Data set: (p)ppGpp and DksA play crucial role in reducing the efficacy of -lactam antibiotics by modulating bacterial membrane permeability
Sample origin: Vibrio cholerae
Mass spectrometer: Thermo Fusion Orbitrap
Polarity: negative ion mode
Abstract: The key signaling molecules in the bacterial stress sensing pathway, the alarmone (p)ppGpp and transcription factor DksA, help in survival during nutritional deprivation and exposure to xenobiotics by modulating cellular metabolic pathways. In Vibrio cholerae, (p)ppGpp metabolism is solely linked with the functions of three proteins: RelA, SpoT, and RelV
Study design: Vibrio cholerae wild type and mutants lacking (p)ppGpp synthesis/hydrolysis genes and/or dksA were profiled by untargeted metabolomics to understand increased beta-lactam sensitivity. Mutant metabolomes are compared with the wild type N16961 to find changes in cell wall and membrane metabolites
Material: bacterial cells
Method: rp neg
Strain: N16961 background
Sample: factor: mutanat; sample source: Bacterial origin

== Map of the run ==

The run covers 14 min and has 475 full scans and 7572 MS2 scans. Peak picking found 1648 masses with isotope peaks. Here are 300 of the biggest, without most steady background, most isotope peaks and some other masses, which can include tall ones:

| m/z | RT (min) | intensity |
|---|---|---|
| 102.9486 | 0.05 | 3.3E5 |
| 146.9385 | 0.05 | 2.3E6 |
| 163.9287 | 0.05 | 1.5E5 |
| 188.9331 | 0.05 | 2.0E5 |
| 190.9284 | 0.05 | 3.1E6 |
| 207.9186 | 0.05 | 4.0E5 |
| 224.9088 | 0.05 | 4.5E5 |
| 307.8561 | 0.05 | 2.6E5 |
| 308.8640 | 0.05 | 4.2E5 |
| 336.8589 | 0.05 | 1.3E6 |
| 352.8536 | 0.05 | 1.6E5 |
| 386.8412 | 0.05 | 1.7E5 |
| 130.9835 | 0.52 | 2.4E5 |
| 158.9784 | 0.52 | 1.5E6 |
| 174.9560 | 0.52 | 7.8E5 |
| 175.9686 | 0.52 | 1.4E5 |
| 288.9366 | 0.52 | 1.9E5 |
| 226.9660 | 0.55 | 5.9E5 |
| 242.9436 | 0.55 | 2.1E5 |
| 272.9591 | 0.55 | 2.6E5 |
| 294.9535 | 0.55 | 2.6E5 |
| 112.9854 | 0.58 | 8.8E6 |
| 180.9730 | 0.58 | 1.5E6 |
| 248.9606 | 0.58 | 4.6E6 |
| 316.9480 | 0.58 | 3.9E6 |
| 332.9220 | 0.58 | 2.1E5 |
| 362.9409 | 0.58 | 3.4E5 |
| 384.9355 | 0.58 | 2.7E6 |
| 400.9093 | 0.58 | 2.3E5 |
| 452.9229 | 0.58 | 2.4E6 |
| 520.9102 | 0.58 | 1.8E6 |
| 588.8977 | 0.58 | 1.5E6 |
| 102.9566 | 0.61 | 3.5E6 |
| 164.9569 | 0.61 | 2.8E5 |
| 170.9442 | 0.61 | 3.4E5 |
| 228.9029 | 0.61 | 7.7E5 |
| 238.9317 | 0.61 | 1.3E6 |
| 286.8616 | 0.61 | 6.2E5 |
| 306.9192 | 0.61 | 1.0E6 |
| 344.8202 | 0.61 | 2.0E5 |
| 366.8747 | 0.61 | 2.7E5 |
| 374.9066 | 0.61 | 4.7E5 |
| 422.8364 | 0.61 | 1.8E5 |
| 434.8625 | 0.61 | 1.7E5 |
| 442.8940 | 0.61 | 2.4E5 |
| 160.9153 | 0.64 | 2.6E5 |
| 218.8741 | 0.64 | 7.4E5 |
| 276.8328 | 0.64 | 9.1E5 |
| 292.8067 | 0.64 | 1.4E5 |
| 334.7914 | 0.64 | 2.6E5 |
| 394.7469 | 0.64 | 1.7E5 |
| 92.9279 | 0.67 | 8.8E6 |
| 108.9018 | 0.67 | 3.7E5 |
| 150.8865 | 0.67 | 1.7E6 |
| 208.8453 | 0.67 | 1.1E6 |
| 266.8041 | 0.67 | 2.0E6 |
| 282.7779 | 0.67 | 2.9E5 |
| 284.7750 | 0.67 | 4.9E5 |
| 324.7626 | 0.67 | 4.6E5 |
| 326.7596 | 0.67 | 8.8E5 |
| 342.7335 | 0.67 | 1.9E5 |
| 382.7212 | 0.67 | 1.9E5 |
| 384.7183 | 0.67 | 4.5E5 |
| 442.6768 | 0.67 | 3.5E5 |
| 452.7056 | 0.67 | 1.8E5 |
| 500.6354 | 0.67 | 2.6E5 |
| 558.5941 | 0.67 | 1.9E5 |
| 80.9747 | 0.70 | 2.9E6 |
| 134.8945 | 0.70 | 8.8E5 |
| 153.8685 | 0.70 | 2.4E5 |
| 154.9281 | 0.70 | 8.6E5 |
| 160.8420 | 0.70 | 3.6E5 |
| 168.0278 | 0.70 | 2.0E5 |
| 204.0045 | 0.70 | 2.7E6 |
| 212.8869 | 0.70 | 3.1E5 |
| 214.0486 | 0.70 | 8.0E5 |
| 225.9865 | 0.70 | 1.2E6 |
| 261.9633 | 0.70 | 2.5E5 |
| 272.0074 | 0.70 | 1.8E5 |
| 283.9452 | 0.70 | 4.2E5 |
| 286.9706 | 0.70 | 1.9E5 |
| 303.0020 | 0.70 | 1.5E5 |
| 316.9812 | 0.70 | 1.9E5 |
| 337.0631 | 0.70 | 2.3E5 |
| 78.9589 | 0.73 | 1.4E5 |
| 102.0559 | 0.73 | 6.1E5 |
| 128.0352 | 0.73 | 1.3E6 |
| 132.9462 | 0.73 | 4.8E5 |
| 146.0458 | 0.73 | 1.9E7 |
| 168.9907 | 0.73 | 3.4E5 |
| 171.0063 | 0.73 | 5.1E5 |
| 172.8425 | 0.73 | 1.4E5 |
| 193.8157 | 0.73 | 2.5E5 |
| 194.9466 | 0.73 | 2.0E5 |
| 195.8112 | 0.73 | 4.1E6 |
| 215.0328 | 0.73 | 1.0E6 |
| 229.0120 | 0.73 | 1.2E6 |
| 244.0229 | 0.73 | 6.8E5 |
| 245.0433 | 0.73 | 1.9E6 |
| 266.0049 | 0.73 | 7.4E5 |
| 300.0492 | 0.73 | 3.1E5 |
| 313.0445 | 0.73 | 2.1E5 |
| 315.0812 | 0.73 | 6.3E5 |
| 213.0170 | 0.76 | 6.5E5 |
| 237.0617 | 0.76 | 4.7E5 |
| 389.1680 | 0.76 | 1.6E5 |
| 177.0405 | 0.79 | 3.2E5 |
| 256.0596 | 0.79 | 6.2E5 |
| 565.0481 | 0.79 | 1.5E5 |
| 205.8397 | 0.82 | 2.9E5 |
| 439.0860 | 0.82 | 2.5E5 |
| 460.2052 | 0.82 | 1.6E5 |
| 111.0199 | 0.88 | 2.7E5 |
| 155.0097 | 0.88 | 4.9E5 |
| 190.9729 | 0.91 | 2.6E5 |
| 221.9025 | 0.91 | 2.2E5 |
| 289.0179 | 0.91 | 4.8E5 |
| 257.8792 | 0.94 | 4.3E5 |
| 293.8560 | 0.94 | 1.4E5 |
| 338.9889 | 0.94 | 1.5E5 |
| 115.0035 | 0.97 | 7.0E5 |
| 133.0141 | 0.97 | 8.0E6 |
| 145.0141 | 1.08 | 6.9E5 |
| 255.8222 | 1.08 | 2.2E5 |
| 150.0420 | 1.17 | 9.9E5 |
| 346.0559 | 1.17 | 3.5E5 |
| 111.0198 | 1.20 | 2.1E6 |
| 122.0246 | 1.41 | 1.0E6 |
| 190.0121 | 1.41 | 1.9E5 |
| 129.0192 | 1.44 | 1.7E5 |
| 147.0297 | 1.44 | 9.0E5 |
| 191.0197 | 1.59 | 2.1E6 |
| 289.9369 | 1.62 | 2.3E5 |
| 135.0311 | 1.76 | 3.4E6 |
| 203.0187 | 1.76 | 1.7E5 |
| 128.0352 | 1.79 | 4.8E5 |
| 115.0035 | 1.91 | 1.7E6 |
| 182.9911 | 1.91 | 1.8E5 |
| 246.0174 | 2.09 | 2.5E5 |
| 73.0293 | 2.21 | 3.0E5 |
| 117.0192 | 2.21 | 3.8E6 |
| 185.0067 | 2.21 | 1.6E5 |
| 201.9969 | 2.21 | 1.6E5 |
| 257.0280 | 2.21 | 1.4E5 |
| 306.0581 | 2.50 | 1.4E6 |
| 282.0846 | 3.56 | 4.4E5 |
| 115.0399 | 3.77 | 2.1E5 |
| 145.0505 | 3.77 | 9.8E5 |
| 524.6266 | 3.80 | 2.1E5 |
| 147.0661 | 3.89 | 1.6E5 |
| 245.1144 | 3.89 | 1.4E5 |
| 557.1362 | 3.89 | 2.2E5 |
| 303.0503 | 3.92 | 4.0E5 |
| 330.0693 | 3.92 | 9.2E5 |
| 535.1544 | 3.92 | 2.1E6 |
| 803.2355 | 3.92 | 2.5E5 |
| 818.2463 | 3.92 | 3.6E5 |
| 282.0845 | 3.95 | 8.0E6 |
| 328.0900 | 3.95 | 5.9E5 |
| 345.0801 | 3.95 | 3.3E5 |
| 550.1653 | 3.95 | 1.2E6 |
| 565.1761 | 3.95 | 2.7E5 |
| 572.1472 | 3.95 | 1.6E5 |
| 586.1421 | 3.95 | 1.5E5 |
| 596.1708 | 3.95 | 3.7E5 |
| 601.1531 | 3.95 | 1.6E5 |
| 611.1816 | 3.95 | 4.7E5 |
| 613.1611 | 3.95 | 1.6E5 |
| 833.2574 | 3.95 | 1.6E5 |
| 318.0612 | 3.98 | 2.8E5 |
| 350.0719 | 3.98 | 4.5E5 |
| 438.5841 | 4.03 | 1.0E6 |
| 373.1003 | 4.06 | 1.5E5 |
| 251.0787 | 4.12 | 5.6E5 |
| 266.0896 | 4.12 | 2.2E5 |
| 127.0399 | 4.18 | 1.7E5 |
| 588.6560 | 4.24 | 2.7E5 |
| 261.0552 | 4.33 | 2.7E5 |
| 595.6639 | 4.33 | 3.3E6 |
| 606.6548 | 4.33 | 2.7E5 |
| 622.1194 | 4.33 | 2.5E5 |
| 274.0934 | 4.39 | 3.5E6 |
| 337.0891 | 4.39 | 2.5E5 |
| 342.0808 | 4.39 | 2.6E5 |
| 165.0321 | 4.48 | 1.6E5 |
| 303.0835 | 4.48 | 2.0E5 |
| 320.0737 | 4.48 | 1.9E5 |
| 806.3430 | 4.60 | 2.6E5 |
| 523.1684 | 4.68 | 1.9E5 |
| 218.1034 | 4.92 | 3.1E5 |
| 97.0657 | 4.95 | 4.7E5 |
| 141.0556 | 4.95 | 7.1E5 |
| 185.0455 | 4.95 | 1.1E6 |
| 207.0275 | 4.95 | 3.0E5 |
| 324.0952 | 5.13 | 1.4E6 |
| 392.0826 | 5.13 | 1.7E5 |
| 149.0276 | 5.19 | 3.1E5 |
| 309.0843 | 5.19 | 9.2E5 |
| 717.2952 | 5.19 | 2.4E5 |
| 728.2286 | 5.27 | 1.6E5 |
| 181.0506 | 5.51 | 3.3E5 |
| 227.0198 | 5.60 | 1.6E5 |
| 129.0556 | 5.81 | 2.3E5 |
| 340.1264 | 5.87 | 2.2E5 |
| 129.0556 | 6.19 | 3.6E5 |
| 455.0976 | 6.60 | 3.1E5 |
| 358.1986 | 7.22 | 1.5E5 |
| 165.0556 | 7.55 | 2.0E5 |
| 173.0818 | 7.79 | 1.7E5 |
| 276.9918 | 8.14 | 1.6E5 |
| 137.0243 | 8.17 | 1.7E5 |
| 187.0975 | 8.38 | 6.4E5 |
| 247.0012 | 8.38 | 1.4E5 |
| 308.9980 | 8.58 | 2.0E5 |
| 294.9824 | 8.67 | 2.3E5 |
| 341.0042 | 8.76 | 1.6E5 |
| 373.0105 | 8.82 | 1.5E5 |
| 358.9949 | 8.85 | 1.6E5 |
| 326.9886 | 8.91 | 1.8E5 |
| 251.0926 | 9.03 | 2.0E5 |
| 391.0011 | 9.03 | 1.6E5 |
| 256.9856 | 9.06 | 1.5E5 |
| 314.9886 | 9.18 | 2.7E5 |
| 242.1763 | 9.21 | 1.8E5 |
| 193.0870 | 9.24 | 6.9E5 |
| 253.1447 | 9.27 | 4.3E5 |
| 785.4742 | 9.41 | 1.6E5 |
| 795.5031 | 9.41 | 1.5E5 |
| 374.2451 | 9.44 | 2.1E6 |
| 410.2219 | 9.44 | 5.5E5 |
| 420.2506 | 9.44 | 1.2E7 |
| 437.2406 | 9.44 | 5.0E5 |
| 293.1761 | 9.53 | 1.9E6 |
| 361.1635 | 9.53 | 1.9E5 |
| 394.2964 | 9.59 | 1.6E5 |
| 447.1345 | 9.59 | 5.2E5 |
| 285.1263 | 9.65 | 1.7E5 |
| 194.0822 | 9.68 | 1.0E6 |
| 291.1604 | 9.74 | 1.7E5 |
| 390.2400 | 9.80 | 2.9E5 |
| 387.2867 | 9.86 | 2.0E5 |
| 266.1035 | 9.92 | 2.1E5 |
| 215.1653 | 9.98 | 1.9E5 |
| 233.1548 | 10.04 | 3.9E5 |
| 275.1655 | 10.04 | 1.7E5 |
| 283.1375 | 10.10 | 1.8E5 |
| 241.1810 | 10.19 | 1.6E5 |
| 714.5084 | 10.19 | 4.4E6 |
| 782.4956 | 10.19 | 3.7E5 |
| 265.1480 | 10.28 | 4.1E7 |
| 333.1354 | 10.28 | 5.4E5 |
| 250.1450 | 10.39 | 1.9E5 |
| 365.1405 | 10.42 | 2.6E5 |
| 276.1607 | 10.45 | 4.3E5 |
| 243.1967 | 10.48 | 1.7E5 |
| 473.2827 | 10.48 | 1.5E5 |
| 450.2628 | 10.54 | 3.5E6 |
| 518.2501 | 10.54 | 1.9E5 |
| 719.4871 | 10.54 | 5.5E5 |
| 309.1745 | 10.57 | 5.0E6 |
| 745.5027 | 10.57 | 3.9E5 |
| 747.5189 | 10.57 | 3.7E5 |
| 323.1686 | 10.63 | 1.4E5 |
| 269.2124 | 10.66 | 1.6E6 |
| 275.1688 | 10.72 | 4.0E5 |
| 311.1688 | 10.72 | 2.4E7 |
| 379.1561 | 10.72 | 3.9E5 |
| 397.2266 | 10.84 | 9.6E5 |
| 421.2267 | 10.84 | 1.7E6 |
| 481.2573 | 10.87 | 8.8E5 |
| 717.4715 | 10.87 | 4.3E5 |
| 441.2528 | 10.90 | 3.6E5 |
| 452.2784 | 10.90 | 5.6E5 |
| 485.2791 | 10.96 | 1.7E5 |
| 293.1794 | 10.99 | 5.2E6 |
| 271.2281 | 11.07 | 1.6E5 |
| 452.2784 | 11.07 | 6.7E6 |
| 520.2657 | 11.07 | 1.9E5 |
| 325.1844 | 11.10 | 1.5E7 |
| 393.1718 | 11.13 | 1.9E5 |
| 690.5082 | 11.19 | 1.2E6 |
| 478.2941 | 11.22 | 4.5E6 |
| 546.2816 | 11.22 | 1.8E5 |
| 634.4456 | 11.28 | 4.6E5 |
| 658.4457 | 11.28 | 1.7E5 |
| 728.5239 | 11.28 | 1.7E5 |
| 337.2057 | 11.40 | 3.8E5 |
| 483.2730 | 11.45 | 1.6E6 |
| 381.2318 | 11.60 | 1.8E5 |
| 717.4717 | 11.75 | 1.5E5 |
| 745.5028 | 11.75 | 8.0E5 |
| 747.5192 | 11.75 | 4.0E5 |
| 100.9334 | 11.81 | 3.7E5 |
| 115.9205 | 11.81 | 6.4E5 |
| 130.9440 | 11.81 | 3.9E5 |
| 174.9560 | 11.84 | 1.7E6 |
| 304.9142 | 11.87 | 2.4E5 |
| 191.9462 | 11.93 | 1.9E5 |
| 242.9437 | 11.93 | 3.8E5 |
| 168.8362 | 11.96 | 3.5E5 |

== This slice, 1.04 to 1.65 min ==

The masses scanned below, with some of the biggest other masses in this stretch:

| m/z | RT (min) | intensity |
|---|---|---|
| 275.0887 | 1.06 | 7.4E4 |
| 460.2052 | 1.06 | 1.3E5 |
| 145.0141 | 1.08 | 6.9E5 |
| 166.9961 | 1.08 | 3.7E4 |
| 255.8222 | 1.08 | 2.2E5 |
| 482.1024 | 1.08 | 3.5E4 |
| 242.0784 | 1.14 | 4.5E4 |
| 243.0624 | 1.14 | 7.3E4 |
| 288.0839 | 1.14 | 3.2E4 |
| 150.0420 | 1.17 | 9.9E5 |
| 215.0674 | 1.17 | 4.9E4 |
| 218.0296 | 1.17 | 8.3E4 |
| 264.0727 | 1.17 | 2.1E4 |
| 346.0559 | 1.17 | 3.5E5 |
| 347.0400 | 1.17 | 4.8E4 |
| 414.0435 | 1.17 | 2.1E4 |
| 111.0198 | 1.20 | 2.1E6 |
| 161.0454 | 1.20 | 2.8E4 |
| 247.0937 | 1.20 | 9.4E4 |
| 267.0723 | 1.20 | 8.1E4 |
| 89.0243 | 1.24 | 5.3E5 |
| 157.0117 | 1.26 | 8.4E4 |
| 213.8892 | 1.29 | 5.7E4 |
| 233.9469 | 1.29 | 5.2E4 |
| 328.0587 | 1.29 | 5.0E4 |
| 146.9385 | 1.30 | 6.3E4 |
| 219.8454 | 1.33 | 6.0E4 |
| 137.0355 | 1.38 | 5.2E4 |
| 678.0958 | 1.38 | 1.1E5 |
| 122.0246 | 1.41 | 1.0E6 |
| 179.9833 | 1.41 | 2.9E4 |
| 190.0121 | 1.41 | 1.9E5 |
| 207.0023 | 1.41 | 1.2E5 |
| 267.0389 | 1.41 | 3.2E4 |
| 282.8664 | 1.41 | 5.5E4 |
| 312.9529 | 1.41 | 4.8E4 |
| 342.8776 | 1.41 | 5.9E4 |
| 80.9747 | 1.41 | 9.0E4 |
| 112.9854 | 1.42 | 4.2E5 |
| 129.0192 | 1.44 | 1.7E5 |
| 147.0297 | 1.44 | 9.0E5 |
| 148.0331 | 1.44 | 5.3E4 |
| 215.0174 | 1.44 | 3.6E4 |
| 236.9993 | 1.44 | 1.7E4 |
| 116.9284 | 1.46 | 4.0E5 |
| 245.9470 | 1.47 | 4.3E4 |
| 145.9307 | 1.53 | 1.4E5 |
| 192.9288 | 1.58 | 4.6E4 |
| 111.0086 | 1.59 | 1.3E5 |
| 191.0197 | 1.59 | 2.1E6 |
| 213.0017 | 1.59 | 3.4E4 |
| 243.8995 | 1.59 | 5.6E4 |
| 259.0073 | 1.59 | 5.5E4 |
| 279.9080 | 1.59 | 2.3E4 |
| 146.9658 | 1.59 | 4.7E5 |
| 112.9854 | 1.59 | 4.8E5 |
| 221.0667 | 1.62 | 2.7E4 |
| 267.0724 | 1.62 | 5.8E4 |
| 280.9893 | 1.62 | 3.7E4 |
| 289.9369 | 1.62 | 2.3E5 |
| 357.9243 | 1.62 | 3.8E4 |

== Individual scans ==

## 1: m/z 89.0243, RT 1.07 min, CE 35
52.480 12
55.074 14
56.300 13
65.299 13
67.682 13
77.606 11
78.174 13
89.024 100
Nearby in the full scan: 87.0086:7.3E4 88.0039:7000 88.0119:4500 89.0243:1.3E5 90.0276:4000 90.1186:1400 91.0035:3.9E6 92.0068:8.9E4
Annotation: Ion formula probably C3H5O3-. A better scan would help confirm this.

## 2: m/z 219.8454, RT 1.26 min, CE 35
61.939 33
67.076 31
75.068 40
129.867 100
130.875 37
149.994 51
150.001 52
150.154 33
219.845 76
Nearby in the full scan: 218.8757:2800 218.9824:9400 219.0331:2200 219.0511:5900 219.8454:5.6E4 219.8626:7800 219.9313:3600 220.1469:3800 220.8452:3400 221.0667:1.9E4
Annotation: Likely inorganic or metal-containing ion. A better scan would help confirm this. (p = 0.78)

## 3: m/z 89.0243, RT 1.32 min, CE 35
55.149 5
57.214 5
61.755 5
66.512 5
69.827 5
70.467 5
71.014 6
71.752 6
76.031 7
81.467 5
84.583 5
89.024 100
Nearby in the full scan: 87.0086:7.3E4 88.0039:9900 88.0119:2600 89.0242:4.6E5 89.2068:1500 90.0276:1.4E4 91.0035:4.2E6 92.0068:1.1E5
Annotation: Ion formula probably C3H5O3-. A better scan would help confirm this.

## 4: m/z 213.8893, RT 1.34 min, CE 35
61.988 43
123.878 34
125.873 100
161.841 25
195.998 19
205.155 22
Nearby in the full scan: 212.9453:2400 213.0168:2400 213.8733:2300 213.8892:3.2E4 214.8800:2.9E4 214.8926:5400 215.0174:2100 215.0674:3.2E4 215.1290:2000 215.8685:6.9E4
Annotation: Likely inorganic or metal-containing ion. (p = 0.80)

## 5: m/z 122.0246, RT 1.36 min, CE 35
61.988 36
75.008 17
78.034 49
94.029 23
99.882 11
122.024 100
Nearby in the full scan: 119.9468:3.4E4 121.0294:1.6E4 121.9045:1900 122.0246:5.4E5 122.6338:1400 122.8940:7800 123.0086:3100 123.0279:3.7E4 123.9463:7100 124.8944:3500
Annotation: The ion is C6H4NO2-. (p = 1.00).
Fragment ions:
78.034 C5H4N- loss of CO2
94.029 C5H4NO- loss of CO
122.024 precursor

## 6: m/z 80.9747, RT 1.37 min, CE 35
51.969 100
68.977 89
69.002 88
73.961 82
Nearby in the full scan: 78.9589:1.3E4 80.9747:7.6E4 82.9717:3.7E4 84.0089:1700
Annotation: Likely inorganic or metal-containing ion. (p = 0.65)

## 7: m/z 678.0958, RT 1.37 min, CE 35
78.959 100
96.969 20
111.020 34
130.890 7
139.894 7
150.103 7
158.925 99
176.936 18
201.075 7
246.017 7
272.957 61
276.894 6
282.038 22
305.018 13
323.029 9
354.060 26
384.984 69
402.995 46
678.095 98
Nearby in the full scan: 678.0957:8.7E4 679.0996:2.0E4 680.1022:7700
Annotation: C20H30N3O19P2-; most likely C20H31N3O19P2 as [M-H]-. No structure assigned. (p = 0.99).
Fragment ions:
78.959 O3P-
96.969 H2O4P-
111.020 C4H3N2O2-
150.103 C8H12N3-
246.017 C8H9NO6P-
282.038 C8H13NO8P-
354.060 C11H17NO10P-
678.095 precursor
Ranked candidates for C20H31N3O19P2 [M-H]-:
UDP-N-acetylmuramic acid, CC(=O)NC1C(OP(=O)(O)OP(=O)(O)OCC2OC(n3ccc(=O)[nH]c3=O)C(O)C2O)OC(CO)C(O)C1OC(C)C(=O)O, p=0.53
CC(=O)NC1C(OP(=O)(O)OP(=O)(O)OCC2OC(n3ccc(=O)[nH]c3=O)C(O)C2O)OC(CO)C(O)C1OC(=O)CCO, p=0.07
not listed, p=0.40

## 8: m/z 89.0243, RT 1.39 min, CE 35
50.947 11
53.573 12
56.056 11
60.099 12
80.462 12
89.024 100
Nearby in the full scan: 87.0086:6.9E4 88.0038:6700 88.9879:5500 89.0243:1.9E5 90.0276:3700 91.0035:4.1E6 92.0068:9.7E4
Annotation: Ion formula probably C3H5O3-. A better scan would help confirm this.

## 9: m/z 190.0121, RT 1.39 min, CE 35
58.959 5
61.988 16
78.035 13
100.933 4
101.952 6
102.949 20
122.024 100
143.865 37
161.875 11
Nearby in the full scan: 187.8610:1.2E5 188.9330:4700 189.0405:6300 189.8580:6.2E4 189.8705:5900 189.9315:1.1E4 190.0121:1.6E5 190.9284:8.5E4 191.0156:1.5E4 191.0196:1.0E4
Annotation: Elutes with scan 5, and the two masses fit one molecule, C6H5NO2, as [M-H]- there and [M-H+HCOONa]- here. So this ion is probably C7H5NNaO4-.
Fragment ions:
78.035 C5H4N- loss of C2HNaO4
122.024 C6H4NO2- loss of CHNaO2

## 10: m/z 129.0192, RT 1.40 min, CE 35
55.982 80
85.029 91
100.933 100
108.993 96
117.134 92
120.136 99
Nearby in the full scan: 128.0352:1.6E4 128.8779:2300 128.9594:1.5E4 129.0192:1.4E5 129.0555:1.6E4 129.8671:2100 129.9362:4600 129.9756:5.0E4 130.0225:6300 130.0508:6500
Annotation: The ion is C5H5O4-. Another ion of the same compound would help confirm this. Much of the strong signal is not assigned to this ion.

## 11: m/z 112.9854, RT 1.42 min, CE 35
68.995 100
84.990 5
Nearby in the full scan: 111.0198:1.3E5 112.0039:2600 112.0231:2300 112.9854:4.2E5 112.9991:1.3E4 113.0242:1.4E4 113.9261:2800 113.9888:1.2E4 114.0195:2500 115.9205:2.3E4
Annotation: Likely Trifluoroacetic acid, O=C(O)C(F)(F)F (C2HF3O2, [M-H]-). (p = 0.81). Class: Carboxylic acids and derivatives.
Fragment ions:
68.995 CF3- loss of CO2
84.990 CF3O- loss of CO
Ranked candidates for C2HF3O2 [M-H]-:
Trifluoroacetic acid, O=C(O)C(F)(F)F, p=0.81
not listed, p=0.19

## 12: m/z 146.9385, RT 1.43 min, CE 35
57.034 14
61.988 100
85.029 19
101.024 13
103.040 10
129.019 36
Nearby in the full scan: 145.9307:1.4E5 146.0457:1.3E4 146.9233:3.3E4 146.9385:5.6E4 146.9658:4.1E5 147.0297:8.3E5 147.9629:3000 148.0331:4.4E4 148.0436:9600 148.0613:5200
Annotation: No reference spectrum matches. Formula: undetermined. The spectrum may be mixed.

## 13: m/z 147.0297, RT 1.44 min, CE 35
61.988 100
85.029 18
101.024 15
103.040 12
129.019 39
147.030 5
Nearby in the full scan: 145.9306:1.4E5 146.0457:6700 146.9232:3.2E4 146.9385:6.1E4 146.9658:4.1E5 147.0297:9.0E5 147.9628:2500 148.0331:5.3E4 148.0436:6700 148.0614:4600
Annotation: The ion is C5H7O5-. Much of the strong signal is not assigned to this ion.

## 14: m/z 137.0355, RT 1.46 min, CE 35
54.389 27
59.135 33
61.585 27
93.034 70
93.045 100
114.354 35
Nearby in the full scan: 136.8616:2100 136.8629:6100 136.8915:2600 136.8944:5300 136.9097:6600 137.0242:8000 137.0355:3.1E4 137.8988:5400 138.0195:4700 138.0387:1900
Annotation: The ion is C6H5N2O2-. A better scan would help confirm this. The spectrum may be mixed.

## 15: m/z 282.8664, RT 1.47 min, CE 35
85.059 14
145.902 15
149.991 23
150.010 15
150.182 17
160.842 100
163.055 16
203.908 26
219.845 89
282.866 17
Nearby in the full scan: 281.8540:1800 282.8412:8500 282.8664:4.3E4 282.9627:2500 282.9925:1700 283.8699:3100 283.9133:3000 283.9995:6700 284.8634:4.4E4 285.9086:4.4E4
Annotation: Likely inorganic or metal-containing ion. A better scan would help confirm this. (p = 0.78)

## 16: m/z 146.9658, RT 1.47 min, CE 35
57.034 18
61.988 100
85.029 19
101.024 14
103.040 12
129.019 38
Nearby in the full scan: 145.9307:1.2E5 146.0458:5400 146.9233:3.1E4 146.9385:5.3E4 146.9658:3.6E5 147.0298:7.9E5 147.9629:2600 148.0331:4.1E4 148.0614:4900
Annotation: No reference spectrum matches. Formula: undetermined. The spectrum may be mixed.

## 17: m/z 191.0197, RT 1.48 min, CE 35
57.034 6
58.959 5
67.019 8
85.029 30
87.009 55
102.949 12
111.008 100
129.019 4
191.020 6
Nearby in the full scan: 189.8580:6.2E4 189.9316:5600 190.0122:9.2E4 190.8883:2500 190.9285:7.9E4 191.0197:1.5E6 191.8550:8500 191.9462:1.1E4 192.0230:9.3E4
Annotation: [M-H]- of Citric acid (C6H8O7); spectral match. C(=O)(O)C(O)(CC(=O)O)CC(=O)O.
Fragment ions:
57.034 C3H5O- loss of C3H2O6
67.019 C4H3O- loss of C2H4O6
85.029 C4H5O2- loss of C2H2O5
87.009 C3H3O3- loss of C3H4O4
111.008 C5H3O3- loss of CH4O4
129.019 C5H5O4- loss of CH2O3
191.020 precursor

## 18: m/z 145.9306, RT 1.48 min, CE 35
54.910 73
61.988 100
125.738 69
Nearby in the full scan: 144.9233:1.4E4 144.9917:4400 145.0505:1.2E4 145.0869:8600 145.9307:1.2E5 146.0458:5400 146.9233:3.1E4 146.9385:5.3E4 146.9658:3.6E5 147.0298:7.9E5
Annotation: Likely inorganic or metal-containing ion. A better scan would help confirm this. (p = 0.77)

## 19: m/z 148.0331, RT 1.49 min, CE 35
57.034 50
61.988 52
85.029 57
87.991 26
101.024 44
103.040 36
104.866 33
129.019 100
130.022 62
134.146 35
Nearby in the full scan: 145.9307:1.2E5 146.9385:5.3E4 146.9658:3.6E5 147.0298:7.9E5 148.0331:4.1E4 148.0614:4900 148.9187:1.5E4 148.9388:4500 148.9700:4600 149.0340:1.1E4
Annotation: Ion formula probably C5H7O5-. What was isolated is the M+1 isotope of that ion. (p = 0.80)

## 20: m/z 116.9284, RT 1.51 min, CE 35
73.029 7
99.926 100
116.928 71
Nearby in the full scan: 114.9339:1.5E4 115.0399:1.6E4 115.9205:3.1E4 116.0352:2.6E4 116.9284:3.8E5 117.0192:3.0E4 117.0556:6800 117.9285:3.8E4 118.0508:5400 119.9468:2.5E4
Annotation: Likely inorganic or metal-containing ion. (p = 0.65)

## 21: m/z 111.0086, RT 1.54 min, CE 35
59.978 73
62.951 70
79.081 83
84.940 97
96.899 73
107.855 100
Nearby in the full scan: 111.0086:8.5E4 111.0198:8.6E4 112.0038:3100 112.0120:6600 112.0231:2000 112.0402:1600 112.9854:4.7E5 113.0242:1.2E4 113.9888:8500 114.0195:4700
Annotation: Elutes with scan 17, whose fragments include this mass, so it may be a piece formed before the scan. From this scan alone: Likely inorganic or metal-containing ion. (p = 0.65) The spectrum may be mixed.

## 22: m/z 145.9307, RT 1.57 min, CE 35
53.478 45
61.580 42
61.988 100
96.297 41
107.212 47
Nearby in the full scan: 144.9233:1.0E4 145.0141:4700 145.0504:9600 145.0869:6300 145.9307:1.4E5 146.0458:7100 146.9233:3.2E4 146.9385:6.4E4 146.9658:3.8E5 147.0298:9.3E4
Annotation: Likely inorganic or metal-containing ion. A better scan would help confirm this. (p = 0.78)

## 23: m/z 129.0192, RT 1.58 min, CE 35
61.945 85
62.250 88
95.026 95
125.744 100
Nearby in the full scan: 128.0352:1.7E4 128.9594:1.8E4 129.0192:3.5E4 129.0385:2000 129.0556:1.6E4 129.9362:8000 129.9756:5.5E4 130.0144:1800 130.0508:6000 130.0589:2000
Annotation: Ion formula probably C5H5O4-. Another ion of the same compound would help confirm this. Much of the strong signal is not assigned to this ion. The spectrum may be mixed.

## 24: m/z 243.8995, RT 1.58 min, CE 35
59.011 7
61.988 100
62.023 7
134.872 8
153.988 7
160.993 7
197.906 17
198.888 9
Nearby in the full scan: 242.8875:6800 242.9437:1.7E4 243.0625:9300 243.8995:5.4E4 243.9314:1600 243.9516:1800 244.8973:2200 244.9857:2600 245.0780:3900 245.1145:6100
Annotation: Likely inorganic or metal-containing ion. A better scan would help confirm this. (p = 0.78)

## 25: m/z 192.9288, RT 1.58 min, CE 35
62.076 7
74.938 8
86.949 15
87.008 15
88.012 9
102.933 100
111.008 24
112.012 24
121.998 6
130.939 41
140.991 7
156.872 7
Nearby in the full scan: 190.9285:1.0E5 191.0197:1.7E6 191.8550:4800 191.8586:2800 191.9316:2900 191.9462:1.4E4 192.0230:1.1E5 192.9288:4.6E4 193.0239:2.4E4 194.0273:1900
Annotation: Likely inorganic or metal-containing ion. (p = 0.80)

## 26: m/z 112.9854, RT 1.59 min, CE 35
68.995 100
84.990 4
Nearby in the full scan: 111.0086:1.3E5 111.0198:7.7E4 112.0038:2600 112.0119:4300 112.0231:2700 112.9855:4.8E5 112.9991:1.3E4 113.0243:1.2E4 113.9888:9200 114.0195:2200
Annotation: Likely Trifluoroacetic acid, O=C(O)C(F)(F)F (C2HF3O2, [M-H]-). (p = 0.81).
Fragment ions:
68.995 CF3- loss of CO2
84.990 CF3O- loss of CO
Ranked candidates for C2HF3O2 [M-H]-:
Trifluoroacetic acid, O=C(O)C(F)(F)F, p=0.81
not listed, p=0.19

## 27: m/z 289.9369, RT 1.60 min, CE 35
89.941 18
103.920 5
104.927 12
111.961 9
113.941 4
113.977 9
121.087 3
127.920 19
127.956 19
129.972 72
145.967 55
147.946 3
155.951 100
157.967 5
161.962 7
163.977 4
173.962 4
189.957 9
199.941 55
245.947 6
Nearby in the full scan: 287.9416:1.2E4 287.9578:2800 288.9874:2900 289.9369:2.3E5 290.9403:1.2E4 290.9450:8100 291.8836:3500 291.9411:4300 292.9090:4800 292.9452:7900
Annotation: Likely inorganic or metal-containing ion. (p = 0.80)

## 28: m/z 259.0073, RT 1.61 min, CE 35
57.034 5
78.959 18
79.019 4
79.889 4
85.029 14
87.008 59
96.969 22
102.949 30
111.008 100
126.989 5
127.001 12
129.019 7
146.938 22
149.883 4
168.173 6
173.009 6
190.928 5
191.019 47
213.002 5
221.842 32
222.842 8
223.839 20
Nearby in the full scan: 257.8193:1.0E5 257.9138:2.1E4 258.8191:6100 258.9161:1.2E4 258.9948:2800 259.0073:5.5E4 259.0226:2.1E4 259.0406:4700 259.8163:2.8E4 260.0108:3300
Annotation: Comes out with scan 17, and together they fit one molecule, C6H8O7, as [M-H]- there and [M-H+HCOONa]- here. So this ion is probably C7H8NaO9-.
Fragment ions:
57.034 C3H5O-
79.019 C5H3O- loss of C2H5NaO8
85.029 C4H5O2- loss of C3H3NaO7
87.008 C3H3O3- loss of C4H5NaO6
111.008 C5H3O3- loss of C2H5NaO6
127.001 C3H4NaO4- loss of C4H4O5
129.019 C5H5O4- loss of C2H3NaO5
173.009 C6H5O6- loss of CH3NaO3
191.019 C6H7O7- loss of CHNaO2
213.002 C6H6NaO7- loss of CH2O2

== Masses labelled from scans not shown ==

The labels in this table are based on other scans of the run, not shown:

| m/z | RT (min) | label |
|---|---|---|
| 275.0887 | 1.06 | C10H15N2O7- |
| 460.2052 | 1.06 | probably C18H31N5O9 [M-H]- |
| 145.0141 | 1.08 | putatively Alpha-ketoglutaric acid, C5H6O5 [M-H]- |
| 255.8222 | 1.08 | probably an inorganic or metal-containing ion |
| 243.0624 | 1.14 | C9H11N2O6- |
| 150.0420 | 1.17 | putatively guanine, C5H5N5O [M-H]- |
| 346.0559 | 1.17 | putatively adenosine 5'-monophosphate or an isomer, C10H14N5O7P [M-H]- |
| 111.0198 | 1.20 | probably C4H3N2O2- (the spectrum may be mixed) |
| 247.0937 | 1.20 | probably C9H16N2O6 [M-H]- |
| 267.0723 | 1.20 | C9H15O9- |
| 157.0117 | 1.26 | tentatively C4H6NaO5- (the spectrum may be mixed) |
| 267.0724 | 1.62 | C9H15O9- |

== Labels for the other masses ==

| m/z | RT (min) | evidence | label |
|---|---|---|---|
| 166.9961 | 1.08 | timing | probably [M+Na-2H]- of the molecule that gives 145.0141 (putatively Alpha-ketoglutaric acid) |
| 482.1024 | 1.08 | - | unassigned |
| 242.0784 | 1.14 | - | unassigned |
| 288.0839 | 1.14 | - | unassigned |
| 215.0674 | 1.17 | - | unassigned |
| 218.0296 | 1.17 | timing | probably [M-H+HCOONa]- of the molecule that gives 150.0420 (putatively guanine) |
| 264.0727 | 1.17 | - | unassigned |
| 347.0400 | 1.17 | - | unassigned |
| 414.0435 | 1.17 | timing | probably [M-H+HCOONa]- of the molecule that gives 346.0559 (putatively adenosine 5'-monophosphate or an isomer) |
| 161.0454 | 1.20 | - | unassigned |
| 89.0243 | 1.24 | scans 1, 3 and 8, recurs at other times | tentatively C3H5O3- (perhaps background, or a peak's tail) |
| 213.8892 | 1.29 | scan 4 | probably an inorganic or metal-containing ion |
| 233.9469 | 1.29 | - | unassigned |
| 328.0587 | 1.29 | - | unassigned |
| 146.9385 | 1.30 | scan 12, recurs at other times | unassigned (perhaps background, or a peak's tail) |
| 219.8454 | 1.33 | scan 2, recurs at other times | probably an inorganic or metal-containing ion (perhaps background, or a peak's tail) |
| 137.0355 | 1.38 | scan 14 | probably C6H5N2O2- (the spectrum may be mixed) |
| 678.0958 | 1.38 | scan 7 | probably C20H31N3O19P2 [M-H]- |
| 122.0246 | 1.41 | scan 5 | C6H4NO2-, which with 190.0121 and 267.0389 fits [M-H]- of C6H5NO2 |
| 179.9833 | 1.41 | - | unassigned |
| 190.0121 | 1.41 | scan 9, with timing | probably [M-H+HCOONa]- of the molecule that gives 122.0246 (C6H5NO2) |
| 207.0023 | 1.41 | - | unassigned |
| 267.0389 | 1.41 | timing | probably [2M+Na-2H]- of the molecule that gives 122.0246 (C6H5NO2) |
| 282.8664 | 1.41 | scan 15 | probably an inorganic or metal-containing ion |
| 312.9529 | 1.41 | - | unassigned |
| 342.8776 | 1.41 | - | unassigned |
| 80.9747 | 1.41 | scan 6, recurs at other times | probably an inorganic or metal-containing ion (perhaps background, or a peak's tail) |
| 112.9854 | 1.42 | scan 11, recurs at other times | likely Trifluoroacetic acid, C2HF3O2 [M-H]-, usually a lab contaminant (perhaps background, or a peak's tail) |
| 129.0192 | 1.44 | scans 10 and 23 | probably C5H5O4- (the spectrum may be mixed) |
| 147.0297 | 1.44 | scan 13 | probably C5H7O5- (the spectrum may be mixed) |
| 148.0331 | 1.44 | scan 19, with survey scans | probably an isotope peak of 147.0297 |
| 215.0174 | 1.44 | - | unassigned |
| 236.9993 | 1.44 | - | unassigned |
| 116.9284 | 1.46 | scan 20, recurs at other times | probably an inorganic or metal-containing ion (perhaps background, or a peak's tail) |
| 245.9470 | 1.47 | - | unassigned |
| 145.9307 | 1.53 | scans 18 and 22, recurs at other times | probably an inorganic or metal-containing ion (perhaps background, or a peak's tail) |
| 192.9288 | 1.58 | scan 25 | probably an inorganic or metal-containing ion |
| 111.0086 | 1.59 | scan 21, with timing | probably an in-source fragment of the molecule that gives 191.0197 (putatively Citric acid) |
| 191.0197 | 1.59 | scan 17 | putatively Citric acid, C6H8O7 [M-H]- |
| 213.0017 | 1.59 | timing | probably [M+Na-2H]- of the molecule that gives 191.0197 (putatively Citric acid) |
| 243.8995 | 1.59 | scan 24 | probably an inorganic or metal-containing ion |
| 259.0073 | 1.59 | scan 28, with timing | probably [M-H+HCOONa]- of the molecule that gives 191.0197 (putatively Citric acid) |
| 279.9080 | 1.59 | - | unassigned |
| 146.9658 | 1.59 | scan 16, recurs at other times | unassigned (perhaps background, or a peak's tail) |
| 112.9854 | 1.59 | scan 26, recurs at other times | likely Trifluoroacetic acid, C2HF3O2 [M-H]-, usually a lab contaminant (perhaps background, or a peak's tail) |
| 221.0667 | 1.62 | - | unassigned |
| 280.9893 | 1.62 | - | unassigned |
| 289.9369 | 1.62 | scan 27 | probably an inorganic or metal-containing ion |
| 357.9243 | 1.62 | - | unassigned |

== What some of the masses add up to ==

- At 1.08 min, 2 masses probably come from one molecule, putatively Alpha-ketoglutaric acid (C5H6O5): 145.0141 [M-H]- and 166.9961 [M+Na-2H]-.
- At 1.17 min, 2 masses probably come from one molecule, putatively guanine (C5H5N5O): 150.0420 [M-H]- and 218.0296 [M-H+HCOONa]-.
- At 1.17 min, 2 masses probably come from one molecule, putatively adenosine 5'-monophosphate or an isomer (C10H14N5O7P): 346.0559 [M-H]- and 414.0435 [M-H+HCOONa]-.
- At 1.41 min, 3 masses probably come from one molecule, C6H5NO2: 122.0246 [M-H]-, 190.0121 [M-H+HCOONa]- and 267.0389 [2M+Na-2H]-.
- At 1.59 min, 4 masses probably come from one molecule, putatively Citric acid (C6H8O7): 191.0197 [M-H]-, 213.0017 [M+Na-2H]-, 259.0073 [M-H+HCOONa]- and 111.0086 fragment.